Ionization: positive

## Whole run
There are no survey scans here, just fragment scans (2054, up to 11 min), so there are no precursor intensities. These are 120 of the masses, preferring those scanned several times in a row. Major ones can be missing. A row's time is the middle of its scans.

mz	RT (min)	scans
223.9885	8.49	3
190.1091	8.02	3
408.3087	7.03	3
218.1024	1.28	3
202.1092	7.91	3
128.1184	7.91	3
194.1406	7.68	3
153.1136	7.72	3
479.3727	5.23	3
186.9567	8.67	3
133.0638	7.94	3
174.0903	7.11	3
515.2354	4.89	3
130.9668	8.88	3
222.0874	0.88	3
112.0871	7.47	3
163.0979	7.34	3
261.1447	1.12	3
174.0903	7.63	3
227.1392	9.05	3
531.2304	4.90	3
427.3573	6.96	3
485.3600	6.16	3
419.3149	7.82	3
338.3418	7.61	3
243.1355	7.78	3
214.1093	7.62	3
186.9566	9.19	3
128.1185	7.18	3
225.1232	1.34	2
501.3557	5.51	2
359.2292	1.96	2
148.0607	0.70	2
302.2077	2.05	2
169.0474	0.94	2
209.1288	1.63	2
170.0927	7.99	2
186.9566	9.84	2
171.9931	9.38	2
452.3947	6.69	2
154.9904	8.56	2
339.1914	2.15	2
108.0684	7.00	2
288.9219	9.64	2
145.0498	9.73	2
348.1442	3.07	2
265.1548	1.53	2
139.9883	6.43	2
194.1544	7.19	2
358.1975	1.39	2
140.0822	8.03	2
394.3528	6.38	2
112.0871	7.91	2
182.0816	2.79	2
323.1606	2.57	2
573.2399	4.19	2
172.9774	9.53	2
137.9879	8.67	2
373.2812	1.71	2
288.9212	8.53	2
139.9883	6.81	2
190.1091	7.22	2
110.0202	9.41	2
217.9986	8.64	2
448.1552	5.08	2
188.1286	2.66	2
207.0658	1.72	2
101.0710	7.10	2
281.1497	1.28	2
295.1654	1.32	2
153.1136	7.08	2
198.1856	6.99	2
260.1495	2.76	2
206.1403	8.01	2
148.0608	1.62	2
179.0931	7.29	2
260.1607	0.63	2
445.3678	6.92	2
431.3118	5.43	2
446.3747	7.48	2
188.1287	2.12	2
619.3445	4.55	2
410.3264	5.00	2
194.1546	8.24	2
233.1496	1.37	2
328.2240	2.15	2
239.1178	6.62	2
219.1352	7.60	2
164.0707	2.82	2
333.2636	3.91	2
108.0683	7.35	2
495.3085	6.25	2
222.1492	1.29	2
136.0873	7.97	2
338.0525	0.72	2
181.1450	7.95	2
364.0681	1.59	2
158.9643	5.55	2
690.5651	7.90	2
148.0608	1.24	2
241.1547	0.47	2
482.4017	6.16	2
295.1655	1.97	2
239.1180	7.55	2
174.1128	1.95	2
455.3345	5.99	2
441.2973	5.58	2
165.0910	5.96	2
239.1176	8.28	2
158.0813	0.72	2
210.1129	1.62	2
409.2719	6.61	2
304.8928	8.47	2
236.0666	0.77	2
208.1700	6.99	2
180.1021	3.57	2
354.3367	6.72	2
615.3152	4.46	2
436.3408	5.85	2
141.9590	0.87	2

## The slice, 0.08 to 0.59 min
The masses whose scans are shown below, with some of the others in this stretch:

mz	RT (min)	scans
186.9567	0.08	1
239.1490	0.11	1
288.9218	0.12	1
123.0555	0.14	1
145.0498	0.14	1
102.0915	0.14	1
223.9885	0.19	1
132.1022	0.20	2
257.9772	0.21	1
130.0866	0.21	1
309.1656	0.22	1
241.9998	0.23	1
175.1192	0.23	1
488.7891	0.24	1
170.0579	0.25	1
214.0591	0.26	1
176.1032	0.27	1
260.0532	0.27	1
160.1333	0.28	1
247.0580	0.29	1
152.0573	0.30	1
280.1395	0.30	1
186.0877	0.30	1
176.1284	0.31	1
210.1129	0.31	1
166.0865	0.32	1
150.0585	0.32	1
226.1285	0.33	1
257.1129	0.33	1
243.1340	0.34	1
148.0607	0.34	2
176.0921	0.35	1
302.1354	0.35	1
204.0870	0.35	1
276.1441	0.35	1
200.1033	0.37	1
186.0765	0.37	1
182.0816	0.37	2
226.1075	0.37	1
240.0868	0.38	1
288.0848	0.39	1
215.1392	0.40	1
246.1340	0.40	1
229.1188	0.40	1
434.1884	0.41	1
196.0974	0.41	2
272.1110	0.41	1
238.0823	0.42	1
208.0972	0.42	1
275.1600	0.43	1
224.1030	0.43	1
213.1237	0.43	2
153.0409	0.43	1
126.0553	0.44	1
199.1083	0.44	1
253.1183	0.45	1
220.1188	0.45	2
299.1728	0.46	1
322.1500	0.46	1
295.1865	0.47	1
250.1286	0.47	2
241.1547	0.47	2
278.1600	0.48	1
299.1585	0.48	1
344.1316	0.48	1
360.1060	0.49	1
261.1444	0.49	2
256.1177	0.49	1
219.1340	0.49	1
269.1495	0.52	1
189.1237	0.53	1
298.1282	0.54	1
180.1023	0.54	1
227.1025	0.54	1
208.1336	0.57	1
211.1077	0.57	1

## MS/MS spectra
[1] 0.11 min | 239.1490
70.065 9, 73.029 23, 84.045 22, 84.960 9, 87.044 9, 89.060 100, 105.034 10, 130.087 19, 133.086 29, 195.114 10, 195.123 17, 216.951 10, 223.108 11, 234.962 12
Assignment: Likely formula C10H22O6 ([M+H]+, ion C10H23O6+).
Annotated peaks:
- 73.029: C3H5O2+
- 87.044: C4H7O2+
- 89.060: C4H9O2+ (loss of C6H14O4)
- 105.034: C7H5O+
- 133.086: C6H13O3+ (loss of C4H10O3)
- 195.123: C8H19O5+ (loss of C2H4O)
Possible structures for C10H22O6 [M+H]+ (probability):
- 44% pentaethylene glycol, OCCOCCOCCOCCOCCO
- 56% not listed

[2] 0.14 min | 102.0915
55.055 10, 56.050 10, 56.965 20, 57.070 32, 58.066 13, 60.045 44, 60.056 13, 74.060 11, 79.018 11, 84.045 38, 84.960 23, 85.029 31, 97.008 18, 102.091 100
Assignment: The ion is C5H12NO+.
Annotated peaks:
- 55.055: C4H7+ (loss of CH5NO)
- 56.050: C3H6N+ (loss of C2H6O)
- 57.070: C4H9+ (loss of CH3NO)
- 58.066: C3H8N+ (loss of C2H4O)
- 60.045: C2H6NO+ (loss of C3H6)
- 74.060: C3H8NO+ (loss of C2H4)
- 102.091: C5H12NO+ (precursor)

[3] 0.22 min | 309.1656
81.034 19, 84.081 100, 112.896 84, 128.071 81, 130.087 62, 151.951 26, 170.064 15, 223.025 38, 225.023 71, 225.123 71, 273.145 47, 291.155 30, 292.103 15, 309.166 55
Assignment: Likely formula C12H24N2O7 ([M+H]+, ion C12H25N2O7+).
Annotated peaks:
- 81.034: C5H5O+
- 84.081: C5H10N+
- 128.071: C6H10NO2+ (loss of C6H15NO5)
- 130.087: C6H12NO2+ (loss of C6H13NO5)
- 225.123: C11H17N2O3+
- 273.145: C12H21N2O5+ (loss of 2 H2O)
- 291.155: C12H23N2O6+ (loss of H2O)
- 309.166: C12H25N2O7+ (precursor)
Possible structures for C12H24N2O7 [M+H]+ (probability):
- 27% fructosyl-lysine, NC(CCCCNCC(=O)C(O)C(O)C(O)CO)C(=O)O
- 4% NCCCCC(NCC(=O)C(O)C(O)C(O)CO)C(=O)O
- 69% not listed

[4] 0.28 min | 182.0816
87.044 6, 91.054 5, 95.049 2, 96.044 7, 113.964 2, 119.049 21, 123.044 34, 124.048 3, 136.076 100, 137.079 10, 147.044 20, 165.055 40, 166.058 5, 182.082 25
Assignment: Putatively Tyrosine (C9H11NO3, [M+H]+): NC(Cc1ccc(O)cc1)C(=O)O. Belongs to Organic acids and derivatives > Carboxylic acids and derivatives.
Annotated peaks:
- 91.054: C7H7+ (loss of C2H5NO3)
- 95.049: C6H7O+ (loss of C3H5NO2)
- 119.049: C8H7O+ (loss of CH5NO2)
- 123.044: C7H7O2+ (loss of C2H5NO)
- 136.076: C8H10NO+ (loss of CH2O2)
- 147.044: C9H7O2+ (loss of H2O + NH3)
- 165.055: C9H9O3+ (loss of NH3)
- 182.082: C9H12NO3+ (precursor)

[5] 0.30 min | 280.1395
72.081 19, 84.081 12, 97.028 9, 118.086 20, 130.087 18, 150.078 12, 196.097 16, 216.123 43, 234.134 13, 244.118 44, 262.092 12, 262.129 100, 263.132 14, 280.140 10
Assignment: Likely formula C11H21NO7 ([M+H]+, ion C11H22NO7+). Likely class: Carboxylic acids and derivatives.
Annotated peaks:
- 72.081: C4H10N+
- 84.081: C5H10N+ (loss of C6H12O7)
- 97.028: C5H5O2+
- 118.086: C5H12NO2+ (loss of C6H10O5)
- 130.087: C6H12NO2+ (loss of C5H10O5)
- 196.097: C10H14NO3+
- 216.123: C10H18NO4+ (loss of CH2O2 + H2O)
- 234.134: C10H20NO5+ (loss of CH2O2)
- 244.118: C11H18NO5+ (loss of 2 H2O)
- 262.129: C11H20NO6+ (loss of H2O)
- 280.140: C11H22NO7+ (precursor)
Possible structures for C11H21NO7 [M+H]+ (probability):
- 16% N-(1-Deoxy-1-fructosyl)valine, CC(C)C(NCC1(O)OC(CO)C(O)C1O)C(=O)O
- 8% CC(C)C(NCC(=O)C(O)C(O)C(O)CO)C(=O)O
- 7% N-(1-deoxy-fructopyranos-1-yl)-valine betaine, CC(C)C(NCC1(O)OCC(O)C(O)C1O)C(=O)O
- 69% not listed

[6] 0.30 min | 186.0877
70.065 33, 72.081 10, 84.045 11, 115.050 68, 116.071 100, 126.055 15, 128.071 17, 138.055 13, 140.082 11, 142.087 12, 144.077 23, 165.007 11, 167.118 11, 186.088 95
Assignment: Tentative composition C7H12N3O3+.
Annotated peaks:
- 70.065: C4H8N+ (loss of C3H4N2O3)
- 72.081: C4H10N+ (loss of C3H2N2O3)
- 84.045: C4H6NO+ (loss of C3H6N2O2)
- 115.050: C4H7N2O2+ (loss of C3H5NO)
- 116.071: C5H10NO2+ (loss of C2H2N2O)
- 126.055: C6H8NO2+ (loss of CH4N2O)
- 128.071: C6H10NO2+ (loss of CH2N2O)
- 140.082: C6H10N3O+ (loss of CH2O2)
- 144.077: C5H10N3O2+ (loss of C2H2O)
- 186.088: C7H12N3O3+ (precursor)
Possible structures for C7H11N3O3 [M+H]+ (probability):
- 11% N=C(N)C(=O)N1CCCC1C(=O)O (in silico)
- 89% not listed

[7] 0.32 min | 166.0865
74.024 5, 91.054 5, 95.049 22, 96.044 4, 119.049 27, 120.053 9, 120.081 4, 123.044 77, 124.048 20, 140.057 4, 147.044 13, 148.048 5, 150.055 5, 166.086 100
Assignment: The ion is C9H12NO2+.
Annotated peaks:
- 74.024: C2H4NO2+ (loss of C7H8)
- 91.054: C7H7+ (loss of C2H5NO2)
- 95.049: C6H7O+ (loss of C3H5NO)
- 96.044: C5H6NO+ (loss of C4H6O)
- 119.049: C8H7O+ (loss of CH5NO)
- 120.081: C8H10N+ (loss of CH2O2)
- 123.044: C7H7O2+ (loss of C2H5N)
- 150.055: C8H8NO2+ (loss of CH4)
- 166.086: C9H12NO2+ (precursor)

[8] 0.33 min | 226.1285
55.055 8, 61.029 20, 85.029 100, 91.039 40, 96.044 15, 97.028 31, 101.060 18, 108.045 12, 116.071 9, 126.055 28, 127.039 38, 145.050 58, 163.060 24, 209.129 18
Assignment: The ion is C8H20NO6+. Likely class: Organooxygen compounds.
Annotated peaks:
- 55.055: C4H7+
- 61.029: C2H5O2+ (loss of C6H15NO4)
- 85.029: C4H5O2+
- 91.039: C3H7O3+ (loss of C5H13NO3)
- 97.028: C5H5O2+
- 101.060: C5H9O2+
- 127.039: C6H7O3+
- 145.050: C6H9O4+
- 163.060: C6H11O5+

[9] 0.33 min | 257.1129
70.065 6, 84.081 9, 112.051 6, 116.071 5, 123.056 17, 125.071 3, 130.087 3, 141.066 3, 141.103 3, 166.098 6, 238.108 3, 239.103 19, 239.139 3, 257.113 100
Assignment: Tentative composition C11H17N2O5+.
Annotated peaks:
- 70.065: C4H8N+ (loss of C7H9NO5)
- 84.081: C5H10N+ (loss of C6H7NO5)
- 116.071: C5H10NO2+ (loss of C6H7NO3)
- 123.056: C6H7N2O+ (loss of C5H10O4)
- 125.071: C6H9N2O+ (loss of C5H8O4)
- 130.087: C6H12NO2+ (loss of C5H5NO3)
- 141.066: C6H9N2O2+ (loss of C5H8O3)
- 141.103: C7H13N2O+ (loss of C4H4O4)
- 239.103: C11H15N2O4+ (loss of H2O)
- 257.113: C11H17N2O5+ (precursor)

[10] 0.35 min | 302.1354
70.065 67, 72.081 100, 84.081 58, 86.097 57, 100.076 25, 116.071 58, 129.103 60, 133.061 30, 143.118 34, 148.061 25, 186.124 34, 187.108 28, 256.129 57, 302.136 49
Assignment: Tentative composition C12H20N3O6+.
Annotated peaks:
- 70.065: C4H8N+
- 72.081: C4H10N+
- 84.081: C5H10N+
- 86.097: C5H12N+
- 100.076: C5H10NO+
- 116.071: C5H10NO2+ (loss of C7H10N2O4)
- 129.103: C6H13N2O+ (loss of C6H7NO5)
- 133.061: C4H9N2O3+ (loss of C8H11NO3)
- 143.118: C7H15N2O+ (loss of C5H5NO5)
- 148.061: C5H10NO4+ (loss of C7H10N2O2)
- 186.124: C8H16N3O2+ (loss of C4H4O4)
- 187.108: C8H15N2O3+ (loss of C4H5NO3)
- 256.129: C11H18N3O4+ (loss of CH2O2)
- 302.136: C12H20N3O6+ (precursor)

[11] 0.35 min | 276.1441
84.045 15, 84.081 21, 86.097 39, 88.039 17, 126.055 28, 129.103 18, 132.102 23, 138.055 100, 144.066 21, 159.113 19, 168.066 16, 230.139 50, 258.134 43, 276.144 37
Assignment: The ion is C12H22NO6+.
Annotated peaks:
- 84.045: C4H6NO+ (loss of C8H16O5)
- 84.081: C5H10N+ (loss of C7H12O6)
- 86.097: C5H12N+ (loss of C7H10O6)
- 88.039: C3H6NO2+ (loss of C9H16O4)
- 126.055: C6H8NO2+ (loss of C6H14O4)
- 132.102: C6H14NO2+ (loss of C6H8O4)
- 138.055: C7H8NO2+
- 144.066: C6H10NO3+ (loss of C6H12O3)
- 230.139: C11H20NO4+ (loss of CH2O2)
- 258.134: C12H20NO5+ (loss of H2O)
- 276.144: C12H22NO6+ (precursor)
Possible structures for C12H23NO7 [M+H-H2O]+ (probability):
- 24% CC(C)CC(NC(C=O)C(O)C(O)C(O)CO)C(=O)O
- 6% CC(C)CC(NCC(=O)C(O)C(O)C(O)CO)C(=O)O
- 70% not listed

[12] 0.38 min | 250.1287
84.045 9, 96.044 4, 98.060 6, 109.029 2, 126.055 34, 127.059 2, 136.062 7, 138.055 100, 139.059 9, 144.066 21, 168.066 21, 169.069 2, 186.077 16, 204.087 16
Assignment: Tentatively CCOC1OC(CO)C(O)C(O)C1NC(C)=O (C10H19NO6, [M+H]+). Likely class: Organooxygen compounds.
Annotated peaks:
- 84.045: C4H6NO+ (loss of C6H14O5)
- 98.060: C5H8NO+ (loss of C5H12O5)
- 126.055: C6H8NO2+
- 138.055: C7H8NO2+
- 144.066: C6H10NO3+ (loss of C4H10O3)
- 168.066: C8H10NO3+
- 186.077: C8H12NO4+
- 204.087: C8H14NO5+ (loss of C2H6O)
Possible structures for C10H19NO6 [M+H]+ (probability):
- 66% CCOC1OC(CO)C(O)C(O)C1NC(C)=O
- 34% not listed

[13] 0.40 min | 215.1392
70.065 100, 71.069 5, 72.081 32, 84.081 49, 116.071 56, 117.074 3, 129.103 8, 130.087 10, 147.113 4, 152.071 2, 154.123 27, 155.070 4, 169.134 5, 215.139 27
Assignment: Likely formula C10H18N2O3 ([M+H]+, ion C10H19N2O3+). Likely class: Carboxylic acids and derivatives. This scan alone may not settle the call.
Annotated peaks:
- 70.065: C4H8N+ (loss of C6H11NO3)
- 72.081: C4H10N+ (loss of C6H9NO3)
- 84.081: C5H10N+ (loss of C5H9NO3)
- 116.071: C5H10NO2+ (loss of C5H9NO)
- 129.103: C6H13N2O+ (loss of C4H6O2)
- 130.087: C6H12NO2+ (loss of C4H7NO)
- 147.113: C6H15N2O2+ (loss of C4H4O)
- 154.123: C9H16NO+ (loss of CH3NO2)
- 155.070: C8H11O3+ (loss of C2H8N2)
- 169.134: C9H17N2O+ (loss of CH2O2)
- 215.139: C10H19N2O3+ (precursor)

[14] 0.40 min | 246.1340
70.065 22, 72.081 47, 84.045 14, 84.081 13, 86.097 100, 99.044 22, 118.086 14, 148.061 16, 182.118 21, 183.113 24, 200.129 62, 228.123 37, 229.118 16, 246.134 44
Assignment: The ion is C11H20NO5+. Likely class: Carboxylic acids and derivatives.
Annotated peaks:
- 70.065: C4H8N+ (loss of C7H12O5)
- 72.081: C4H10N+ (loss of C7H10O5)
- 84.045: C4H6NO+ (loss of C7H14O4)
- 84.081: C5H10N+ (loss of C6H10O5)
- 86.097: C5H12N+ (loss of C6H8O5)
- 99.044: C5H7O2+ (loss of C6H13NO3)
- 118.086: C5H12NO2+ (loss of C6H8O3)
- 148.061: C5H10NO4+ (loss of C6H10O)
- 182.118: C10H16NO2+ (loss of CH2O2 + H2O)
- 200.129: C10H18NO3+ (loss of CH2O2)
- 228.123: C11H18NO4+ (loss of H2O)
- 246.134: C11H20NO5+ (precursor)

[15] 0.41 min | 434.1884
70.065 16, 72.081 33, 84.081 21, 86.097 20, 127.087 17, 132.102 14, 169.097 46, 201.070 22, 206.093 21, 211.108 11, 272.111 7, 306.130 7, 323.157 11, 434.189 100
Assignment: Likely formula C17H31N5O4S2 ([M+H]+, ion C17H32N5O4S2+). This scan alone may not settle the call.
Annotated peaks:
- 70.065: C4H8N+
- 72.081: C4H10N+
- 84.081: C5H10N+
- 86.097: C5H12N+
- 127.087: C6H11N2O+
- 132.102: C6H14NO2+
- 169.097: C8H13N2O2+
- 206.093: C10H12N3O2+
- 211.108: C10H15N2O3+
- 306.130: C12H24N3O2S2+ (loss of C5H8N2O2)
- 323.157: C12H27N4O2S2+ (loss of C5H5NO2)
- 434.189: C17H32N5O4S2+ (precursor)

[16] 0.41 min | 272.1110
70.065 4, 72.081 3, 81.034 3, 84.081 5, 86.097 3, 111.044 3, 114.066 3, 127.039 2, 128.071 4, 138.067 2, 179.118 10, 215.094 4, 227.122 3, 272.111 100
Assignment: Appears at about the same time as scan 12, and the two masses fit one molecule, C10H19NO6, as [M+H]+ there and [M+Na]+ here. That would make the ion C10H19NNaO6+.
Annotated peaks:
- 70.065: C4H8N+
- 72.081: C4H10N+
- 81.034: C5H5O+
- 84.081: C5H10N+ (loss of C5H9NaO6)
- 86.097: C5H12N+ (loss of C5H7NaO6)
- 111.044: C6H7O2+
- 127.039: C6H7O3+
- 128.071: C6H10NO2+ (loss of C4H9NaO4)
- 272.111: C10H19NNaO6+ (precursor)

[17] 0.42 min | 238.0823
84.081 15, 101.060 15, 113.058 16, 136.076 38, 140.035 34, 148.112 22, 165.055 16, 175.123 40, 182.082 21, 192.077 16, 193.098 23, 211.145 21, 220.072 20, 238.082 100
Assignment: The ion is C10H12N3O4+.
Annotated peaks:
- 101.060: C5H9O2+ (loss of C5H3N3O2)
- 136.076: C8H10NO+ (loss of C2H2N2O3)
- 140.035: C6H6NO3+ (loss of C4H6N2O)
- 165.055: C9H9O3+ (loss of CH3N3O)
- 182.082: C9H12NO3+ (loss of CN2O)
- 192.077: C9H10N3O2+ (loss of CH2O2)
- 220.072: C10H10N3O3+ (loss of H2O)
- 238.082: C10H12N3O4+ (precursor)

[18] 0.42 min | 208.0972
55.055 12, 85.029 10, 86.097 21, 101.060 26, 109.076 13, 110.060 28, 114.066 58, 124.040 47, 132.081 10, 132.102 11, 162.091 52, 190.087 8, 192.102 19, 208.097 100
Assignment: The ion is C11H14NO3+.
Annotated peaks:
- 55.055: C4H7+ (loss of C7H7NO3)
- 85.029: C4H5O2+ (loss of C7H9NO)
- 101.060: C5H9O2+ (loss of C6H5NO)
- 110.060: C6H8NO+ (loss of C5H6O2)
- 124.040: C6H6NO2+ (loss of C5H8O)
- 132.081: C9H10N+ (loss of C2H4O3)
- 162.091: C10H12NO+ (loss of CH2O2)
- 190.087: C11H12NO2+ (loss of H2O)
- 208.097: C11H14NO3+ (precursor)

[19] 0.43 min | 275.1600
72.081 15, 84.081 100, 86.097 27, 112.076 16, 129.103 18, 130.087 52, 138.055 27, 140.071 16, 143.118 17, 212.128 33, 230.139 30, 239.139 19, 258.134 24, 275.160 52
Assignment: Likely formula C12H22N2O5 ([M+H]+, ion C12H23N2O5+). Likely class: Carboxylic acids and derivatives.
Annotated peaks:
- 72.081: C4H10N+
- 84.081: C5H10N+ (loss of C7H13NO5)
- 86.097: C5H12N+ (loss of C7H11NO5)
- 112.076: C6H10NO+ (loss of C6H13NO4)
- 129.103: C6H13N2O+ (loss of C6H10O4)
- 130.087: C6H12NO2+ (loss of C6H11NO3)
- 138.055: C7H8NO2+
- 140.071: C7H10NO2+ (loss of C5H13NO3)
- 143.118: C7H15N2O+ (loss of C5H8O4)
- 212.128: C11H18NO3+ (loss of CH5NO2)
- 230.139: C11H20NO4+ (loss of CH3NO)
- 239.139: C12H19N2O3+ (loss of 2 H2O)
- 258.134: C12H20NO5+ (loss of NH3)
- 275.160: C12H23N2O5+ (precursor)

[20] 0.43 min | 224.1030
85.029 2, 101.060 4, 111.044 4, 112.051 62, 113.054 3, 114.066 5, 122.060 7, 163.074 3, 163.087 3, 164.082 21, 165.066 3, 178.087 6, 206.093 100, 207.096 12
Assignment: Likely formula C10H13N3O3 ([M+H]+, ion C10H14N3O3+).
Annotated peaks:
- 112.051: C4H6N3O+ (loss of C6H8O2)
- 114.066: C4H8N3O+ (loss of C6H6O2)
- 122.060: C7H8NO+ (loss of C3H6N2O2)
- 164.082: C8H10N3O+ (loss of C2H4O2)
- 206.093: C10H12N3O2+ (loss of H2O)

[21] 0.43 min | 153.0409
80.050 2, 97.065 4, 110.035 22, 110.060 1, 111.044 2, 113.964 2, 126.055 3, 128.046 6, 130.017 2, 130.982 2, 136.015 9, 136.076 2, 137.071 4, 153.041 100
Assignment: Likely formula C5H4N4O2 ([M+H]+, ion C5H5N4O2+).
Annotated peaks:
- 110.035: C4H4N3O+ (loss of HNCO)
- 153.041: C5H5N4O2+ (precursor)
Possible structures for C5H4N4O2 [M+H]+ (probability):
- 26% Oxypurinol, O=c1nc2[nH][nH]cc-2c(=O)[nH]1
- 5% 7-hydroxy-1H-purin-6-one, O=c1[nH]cnc2ncn(O)c12
- 4% 3-hydroxy-7H-purin-6-one, O=c1ncn(O)c2nc[nH]c12
- 65% not listed

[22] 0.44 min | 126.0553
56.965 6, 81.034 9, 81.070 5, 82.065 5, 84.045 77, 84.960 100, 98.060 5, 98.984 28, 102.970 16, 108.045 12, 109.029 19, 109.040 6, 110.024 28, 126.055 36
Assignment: Tentative composition C6H8NO2+. May be an in-source fragment.

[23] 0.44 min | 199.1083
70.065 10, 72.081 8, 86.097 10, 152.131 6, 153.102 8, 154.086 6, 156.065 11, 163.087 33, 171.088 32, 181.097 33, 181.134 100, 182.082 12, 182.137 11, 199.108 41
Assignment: Elutes with scan 4, and together they fit one molecule, C9H11NO3, as [M+H]+ there and [M+NH4]+ here. So this ion is probably C9H15N2O3+.

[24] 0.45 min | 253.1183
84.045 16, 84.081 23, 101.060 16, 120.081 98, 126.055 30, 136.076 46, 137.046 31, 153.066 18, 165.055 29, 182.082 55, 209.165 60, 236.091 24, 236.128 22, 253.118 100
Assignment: Likely formula C12H16N2O4 ([M+H]+, ion C12H17N2O4+). Likely class: Carboxylic acids and derivatives.
Annotated peaks:
- 84.045: C4H6NO+ (loss of C8H11NO3)
- 84.081: C5H10N+ (loss of C7H7NO4)
- 101.060: C5H9O2+ (loss of C7H8N2O2)
- 120.081: C8H10N+ (loss of C4H7NO4)
- 126.055: C6H8NO2+ (loss of C6H9NO2)
- 136.076: C8H10NO+ (loss of C4H7NO3)
- 153.066: C7H9N2O2+ (loss of C5H8O2)
- 165.055: C9H9O3+ (loss of C3H8N2O)
- 182.082: C9H12NO3+ (loss of C3H5NO)
- 236.091: C12H14NO4+ (loss of NH3)
- 253.118: C12H17N2O4+ (precursor)

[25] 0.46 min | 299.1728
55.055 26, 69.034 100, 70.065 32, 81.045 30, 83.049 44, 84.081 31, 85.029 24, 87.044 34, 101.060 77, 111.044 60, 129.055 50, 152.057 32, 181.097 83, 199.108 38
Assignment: Low-mass fragments fit 111.044 C6H7O2+, 101.060 C5H9O2+, 87.044 C4H7O2+, 85.029 C4H5O2+, 84.081 C5H10N+, 83.049 C5H7O+, 81.045 C4H5N2+, 70.065 C4H8N+, 69.034 C4H5O+, 55.055 C4H7+. Formula candidates: C11H28N2O5P+, score 0.14. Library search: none.

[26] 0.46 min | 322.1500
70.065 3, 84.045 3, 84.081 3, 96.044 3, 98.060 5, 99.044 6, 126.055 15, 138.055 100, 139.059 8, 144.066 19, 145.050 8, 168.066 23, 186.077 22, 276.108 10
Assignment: Likely formula C13H23NO8 ([M+H]+, ion C13H24NO8+). Likely class: Organooxygen compounds.
Annotated peaks:
- 98.060: C5H8NO+
- 99.044: C5H7O2+
- 126.055: C6H8NO2+ (loss of C7H16O6)
- 138.055: C7H8NO2+
- 144.066: C6H10NO3+ (loss of C7H14O5)
- 145.050: C6H9O4+ (loss of C7H15NO4)
- 168.066: C8H10NO3+
- 186.077: C8H12NO4+ (loss of C5H12O4)
- 276.108: C11H18NO7+ (loss of C2H6O)

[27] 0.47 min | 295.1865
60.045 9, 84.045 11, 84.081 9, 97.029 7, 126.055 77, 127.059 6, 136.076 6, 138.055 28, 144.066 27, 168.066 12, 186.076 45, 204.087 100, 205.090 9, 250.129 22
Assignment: Likely formula C12H23NO6 ([M+NH4]+, ion C12H27N2O6+). Likely class: Organooxygen compounds.
Annotated peaks:
- 60.045: C2H6NO+
- 84.045: C4H6NO+
- 84.081: C5H10N+
- 97.029: C5H5O2+
- 126.055: C6H8NO2+
- 136.076: C8H10NO+
- 138.055: C7H8NO2+
- 144.066: C6H10NO3+
- 250.129: C10H20NO6+ (loss of C2H7N)
Possible structures for C12H23NO6 [M+NH4]+ (probability):
- 9% CCC(C)OC1OC(CO)C(O)C(O)C1NC(C)=O
- 9% CCCCOC1OC(CO)C(O)C(O)C1NC(C)=O
- 9% tert-Butyl 2-acetamido-2-deoxy-b-glucopyranoside, CC(=O)NC1C(OC(C)(C)C)OC(CO)C(O)C1O
- 73% not listed

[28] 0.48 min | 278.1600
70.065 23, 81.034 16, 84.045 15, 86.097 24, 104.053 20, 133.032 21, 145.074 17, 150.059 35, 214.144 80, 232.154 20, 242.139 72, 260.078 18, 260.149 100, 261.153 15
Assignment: Tentative composition C12H24NO6+.
Annotated peaks:
- 70.065: C4H8N+
- 81.034: C5H5O+
- 84.045: C4H6NO+ (loss of C8H18O5)
- 86.097: C5H12N+ (loss of C7H12O6)
- 214.144: C11H20NO3+ (loss of CH2O2 + H2O)
- 232.154: C11H22NO4+ (loss of CH2O2)
- 242.139: C12H20NO4+ (loss of 2 H2O)
- 260.149: C12H22NO5+ (loss of H2O)

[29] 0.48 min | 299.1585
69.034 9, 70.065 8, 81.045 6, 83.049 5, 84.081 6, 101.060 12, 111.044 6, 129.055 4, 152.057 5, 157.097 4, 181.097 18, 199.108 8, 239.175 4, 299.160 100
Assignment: Low-mass fragments fit 157.097 C7H13N2O2+, 129.055 C6H9O3+, 111.044 C6H7O2+, 101.060 C5H9O2+, 84.081 C5H10N+, 83.049 C5H7O+, 81.045 C4H5N2+, 70.065 C4H8N+, 69.034 C4H5O+. No formula scored well. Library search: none.

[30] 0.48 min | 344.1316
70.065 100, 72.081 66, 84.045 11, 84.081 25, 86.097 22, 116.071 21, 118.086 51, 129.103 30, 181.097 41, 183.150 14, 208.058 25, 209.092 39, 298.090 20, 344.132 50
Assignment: Comes out with scan 26, and together they fit one molecule, C13H23NO8, as [M+H]+ there and [M+Na]+ here. The ion is then C13H23NNaO8+.
Annotated peaks:
- 70.065: C4H8N+
- 72.081: C4H10N+
- 84.045: C4H6NO+
- 84.081: C5H10N+
- 86.097: C5H12N+
- 116.071: C5H10NO2+
- 118.086: C5H12NO2+
- 208.058: C8H11NNaO4+ (loss of C5H12O4)
- 298.090: C11H17NNaO7+ (loss of C2H6O)
- 344.132: C13H23NNaO8+ (precursor)

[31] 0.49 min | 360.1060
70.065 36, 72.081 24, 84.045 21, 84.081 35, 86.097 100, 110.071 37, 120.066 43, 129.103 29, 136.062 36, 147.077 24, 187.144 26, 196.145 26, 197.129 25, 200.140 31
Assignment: Appears at about the same time as scan 26, and the two masses fit one molecule, C13H23NO8, as [M+H]+ there and [M+K]+ here. So this ion is probably C13H23KNO8+.
Annotated peaks:
- 70.065: C4H8N+
- 72.081: C4H10N+
- 84.045: C4H6NO+
- 84.081: C5H10N+
- 86.097: C5H12N+
- 120.066: C4H10NO3+

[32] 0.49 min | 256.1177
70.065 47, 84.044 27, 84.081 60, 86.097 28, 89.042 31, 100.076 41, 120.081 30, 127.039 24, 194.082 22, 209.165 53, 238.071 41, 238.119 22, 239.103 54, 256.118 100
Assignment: Tentative composition C12H18NO5+. This scan alone may not settle the call.
Annotated peaks:
- 70.065: C4H8N+ (loss of C8H10O5)
- 84.044: C4H6NO+ (loss of C8H12O4)
- 84.081: C5H10N+ (loss of C7H8O5)
- 86.097: C5H12N+ (loss of C7H6O5)
- 100.076: C5H10NO+ (loss of C7H8O4)
- 120.081: C8H10N+ (loss of C4H8O5)
- 127.039: C6H7O3+ (loss of C6H11NO2)
- 194.082: C10H12NO3+ (loss of C2H6O2)
- 256.118: C12H18NO5+ (precursor)

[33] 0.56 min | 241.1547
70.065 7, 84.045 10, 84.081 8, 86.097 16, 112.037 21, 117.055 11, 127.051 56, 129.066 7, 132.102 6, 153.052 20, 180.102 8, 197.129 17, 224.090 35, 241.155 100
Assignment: Tentative composition C12H21N2O3+.
Annotated peaks:
- 70.065: C4H8N+ (loss of C8H13NO3)
- 84.045: C4H6NO+ (loss of C8H15NO2)
- 84.081: C5H10N+ (loss of C7H11NO3)
- 86.097: C5H12N+ (loss of C7H9NO3)
- 117.055: C5H9O3+ (loss of C7H12N2)
- 127.051: C5H7N2O2+ (loss of C7H14O)
- 129.066: C5H9N2O2+ (loss of C7H12O)
- 132.102: C6H14NO2+ (loss of C6H7NO)
- 180.102: C10H14NO2+ (loss of C2H7NO)
- 197.129: C10H17N2O2+ (loss of C2H4O)
- 241.155: C12H21N2O3+ (precursor)

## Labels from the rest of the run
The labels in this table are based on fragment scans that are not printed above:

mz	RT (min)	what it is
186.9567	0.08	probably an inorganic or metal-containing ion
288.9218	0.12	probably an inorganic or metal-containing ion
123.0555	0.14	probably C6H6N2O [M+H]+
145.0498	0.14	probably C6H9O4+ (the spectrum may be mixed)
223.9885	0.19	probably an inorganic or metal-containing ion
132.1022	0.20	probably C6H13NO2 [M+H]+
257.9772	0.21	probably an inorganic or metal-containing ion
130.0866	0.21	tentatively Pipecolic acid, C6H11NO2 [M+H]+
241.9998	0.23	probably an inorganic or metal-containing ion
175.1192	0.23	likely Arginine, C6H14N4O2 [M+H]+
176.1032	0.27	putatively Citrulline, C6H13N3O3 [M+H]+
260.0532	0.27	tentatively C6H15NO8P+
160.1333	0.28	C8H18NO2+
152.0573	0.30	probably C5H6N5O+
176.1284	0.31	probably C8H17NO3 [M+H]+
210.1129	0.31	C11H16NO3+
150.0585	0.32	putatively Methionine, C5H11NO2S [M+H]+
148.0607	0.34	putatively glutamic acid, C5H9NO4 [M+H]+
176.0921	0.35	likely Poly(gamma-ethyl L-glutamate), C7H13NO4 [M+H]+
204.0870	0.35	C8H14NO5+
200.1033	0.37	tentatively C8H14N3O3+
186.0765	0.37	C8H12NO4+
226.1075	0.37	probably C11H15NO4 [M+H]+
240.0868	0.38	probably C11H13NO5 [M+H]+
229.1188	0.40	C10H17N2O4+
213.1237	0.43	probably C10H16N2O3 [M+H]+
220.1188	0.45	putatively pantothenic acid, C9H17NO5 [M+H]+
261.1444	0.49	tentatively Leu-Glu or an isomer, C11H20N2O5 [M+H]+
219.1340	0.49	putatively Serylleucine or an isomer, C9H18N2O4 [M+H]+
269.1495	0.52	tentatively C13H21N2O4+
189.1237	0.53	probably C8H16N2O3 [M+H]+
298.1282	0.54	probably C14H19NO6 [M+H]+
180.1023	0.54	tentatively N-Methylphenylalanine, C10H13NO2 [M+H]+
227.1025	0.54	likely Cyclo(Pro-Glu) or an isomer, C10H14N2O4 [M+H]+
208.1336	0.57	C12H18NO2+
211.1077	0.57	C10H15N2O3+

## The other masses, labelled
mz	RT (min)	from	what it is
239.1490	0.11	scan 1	probably C10H22O6 [M+H]+
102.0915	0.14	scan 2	C5H12NO+
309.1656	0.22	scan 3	probably C12H24N2O7 [M+H]+
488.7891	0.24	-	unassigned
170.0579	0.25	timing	probably [M+K]+ of the molecule that gives 132.1022 (C6H13NO2)
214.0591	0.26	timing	probably [M+K]+ of the molecule that gives 176.1032 (putatively Citrulline)
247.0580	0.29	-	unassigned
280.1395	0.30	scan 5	probably C11H21NO7 [M+H]+
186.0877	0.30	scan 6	tentatively C7H12N3O3+
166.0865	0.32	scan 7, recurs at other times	C9H12NO2+ (perhaps background, or a peak's tail)
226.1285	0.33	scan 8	C8H20NO6+
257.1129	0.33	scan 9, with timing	probably [M+NH4]+ of the molecule that gives 240.0868 (C11H13NO5)
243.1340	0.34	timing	probably [M+NH4]+ of the molecule that gives 226.1075 (C11H15NO4)
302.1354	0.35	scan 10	tentatively C12H20N3O6+
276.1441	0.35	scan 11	C12H22NO6+
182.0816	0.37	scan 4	putatively Tyrosine, C9H11NO3 [M+H]+
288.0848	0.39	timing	probably [M+K]+ of the molecule that gives 250.1286 (tentatively CCOC1OC(CO)C(O)C(O)C1NC(C)=O)
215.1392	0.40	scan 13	probably C10H18N2O3 [M+H]+
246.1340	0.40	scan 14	C11H20NO5+
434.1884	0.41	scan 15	probably C17H31N5O4S2 [M+H]+
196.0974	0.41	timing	probably [M+H-NH3]+ of the molecule that gives 213.1237 (C10H16N2O3)
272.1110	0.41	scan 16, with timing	probably [M+Na]+ of the molecule that gives 250.1286 (tentatively CCOC1OC(CO)C(O)C(O)C1NC(C)=O)
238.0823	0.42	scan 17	C10H12N3O4+
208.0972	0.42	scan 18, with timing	probably [M+H-H2O]+ of the molecule that gives 226.1075 (C11H15NO4)
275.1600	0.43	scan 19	probably C12H22N2O5 [M+H]+
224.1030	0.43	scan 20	probably C10H13N3O3 [M+H]+
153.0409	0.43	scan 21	probably C5H4N4O2 [M+H]+
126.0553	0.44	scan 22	tentatively C6H8NO2+
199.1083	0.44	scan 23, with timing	probably [M+NH4]+ of the molecule that gives 182.0816 (putatively Tyrosine)
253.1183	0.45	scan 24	probably C12H16N2O4 [M+H]+
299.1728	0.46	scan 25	unassigned
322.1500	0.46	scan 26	probably C13H23NO8 [M+H]+
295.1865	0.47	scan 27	probably C12H23NO6 [M+NH4]+
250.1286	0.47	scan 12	tentatively CCOC1OC(CO)C(O)C(O)C1NC(C)=O, C10H19NO6 [M+H]+
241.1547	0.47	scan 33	tentatively C12H21N2O3+
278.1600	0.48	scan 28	tentatively C12H24NO6+
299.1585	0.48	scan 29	unassigned
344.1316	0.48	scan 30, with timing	probably [M+Na]+ of the molecule that gives 322.1500 (C13H23NO8)
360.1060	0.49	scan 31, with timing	probably [M+K]+ of the molecule that gives 322.1500 (C13H23NO8)
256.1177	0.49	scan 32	tentatively C12H18NO5+

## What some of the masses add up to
- At 0.20 min, 2 masses probably come from one molecule, C6H13NO2: 132.1022 [M+H]+ and 170.0579 [M+K]+.
- At 0.27 min, 2 masses probably come from one molecule, putatively Citrulline (C6H13N3O3): 176.1032 [M+H]+ and 214.0591 [M+K]+.
- At 0.37 min, 2 masses probably come from one molecule, putatively Tyrosine (C9H11NO3): 182.0816 [M+H]+ and 199.1083 [M+NH4]+.
- At 0.37 min, 3 masses probably come from one molecule, C11H15NO4: 226.1075 [M+H]+, 243.1340 [M+NH4]+ and 208.0972 [M+H-H2O]+.
- At 0.38 min, 2 masses probably come from one molecule, C11H13NO5: 240.0868 [M+H]+ and 257.1129 [M+NH4]+.
- At 0.43 min, 2 masses probably come from one molecule, C10H16N2O3: 213.1237 [M+H]+ and 196.0974 [M+H-NH3]+.
- At 0.46 min, 3 masses probably come from one molecule, C13H23NO8: 322.1500 [M+H]+, 344.1316 [M+Na]+ and 360.1060 [M+K]+.
- At 0.47 min, 3 masses probably come from one molecule, tentatively CCOC1OC(CO)C(O)C(O)C1NC(C)=O (C10H19NO6): 250.1286 [M+H]+, 272.1110 [M+Na]+ and 288.0848 [M+K]+.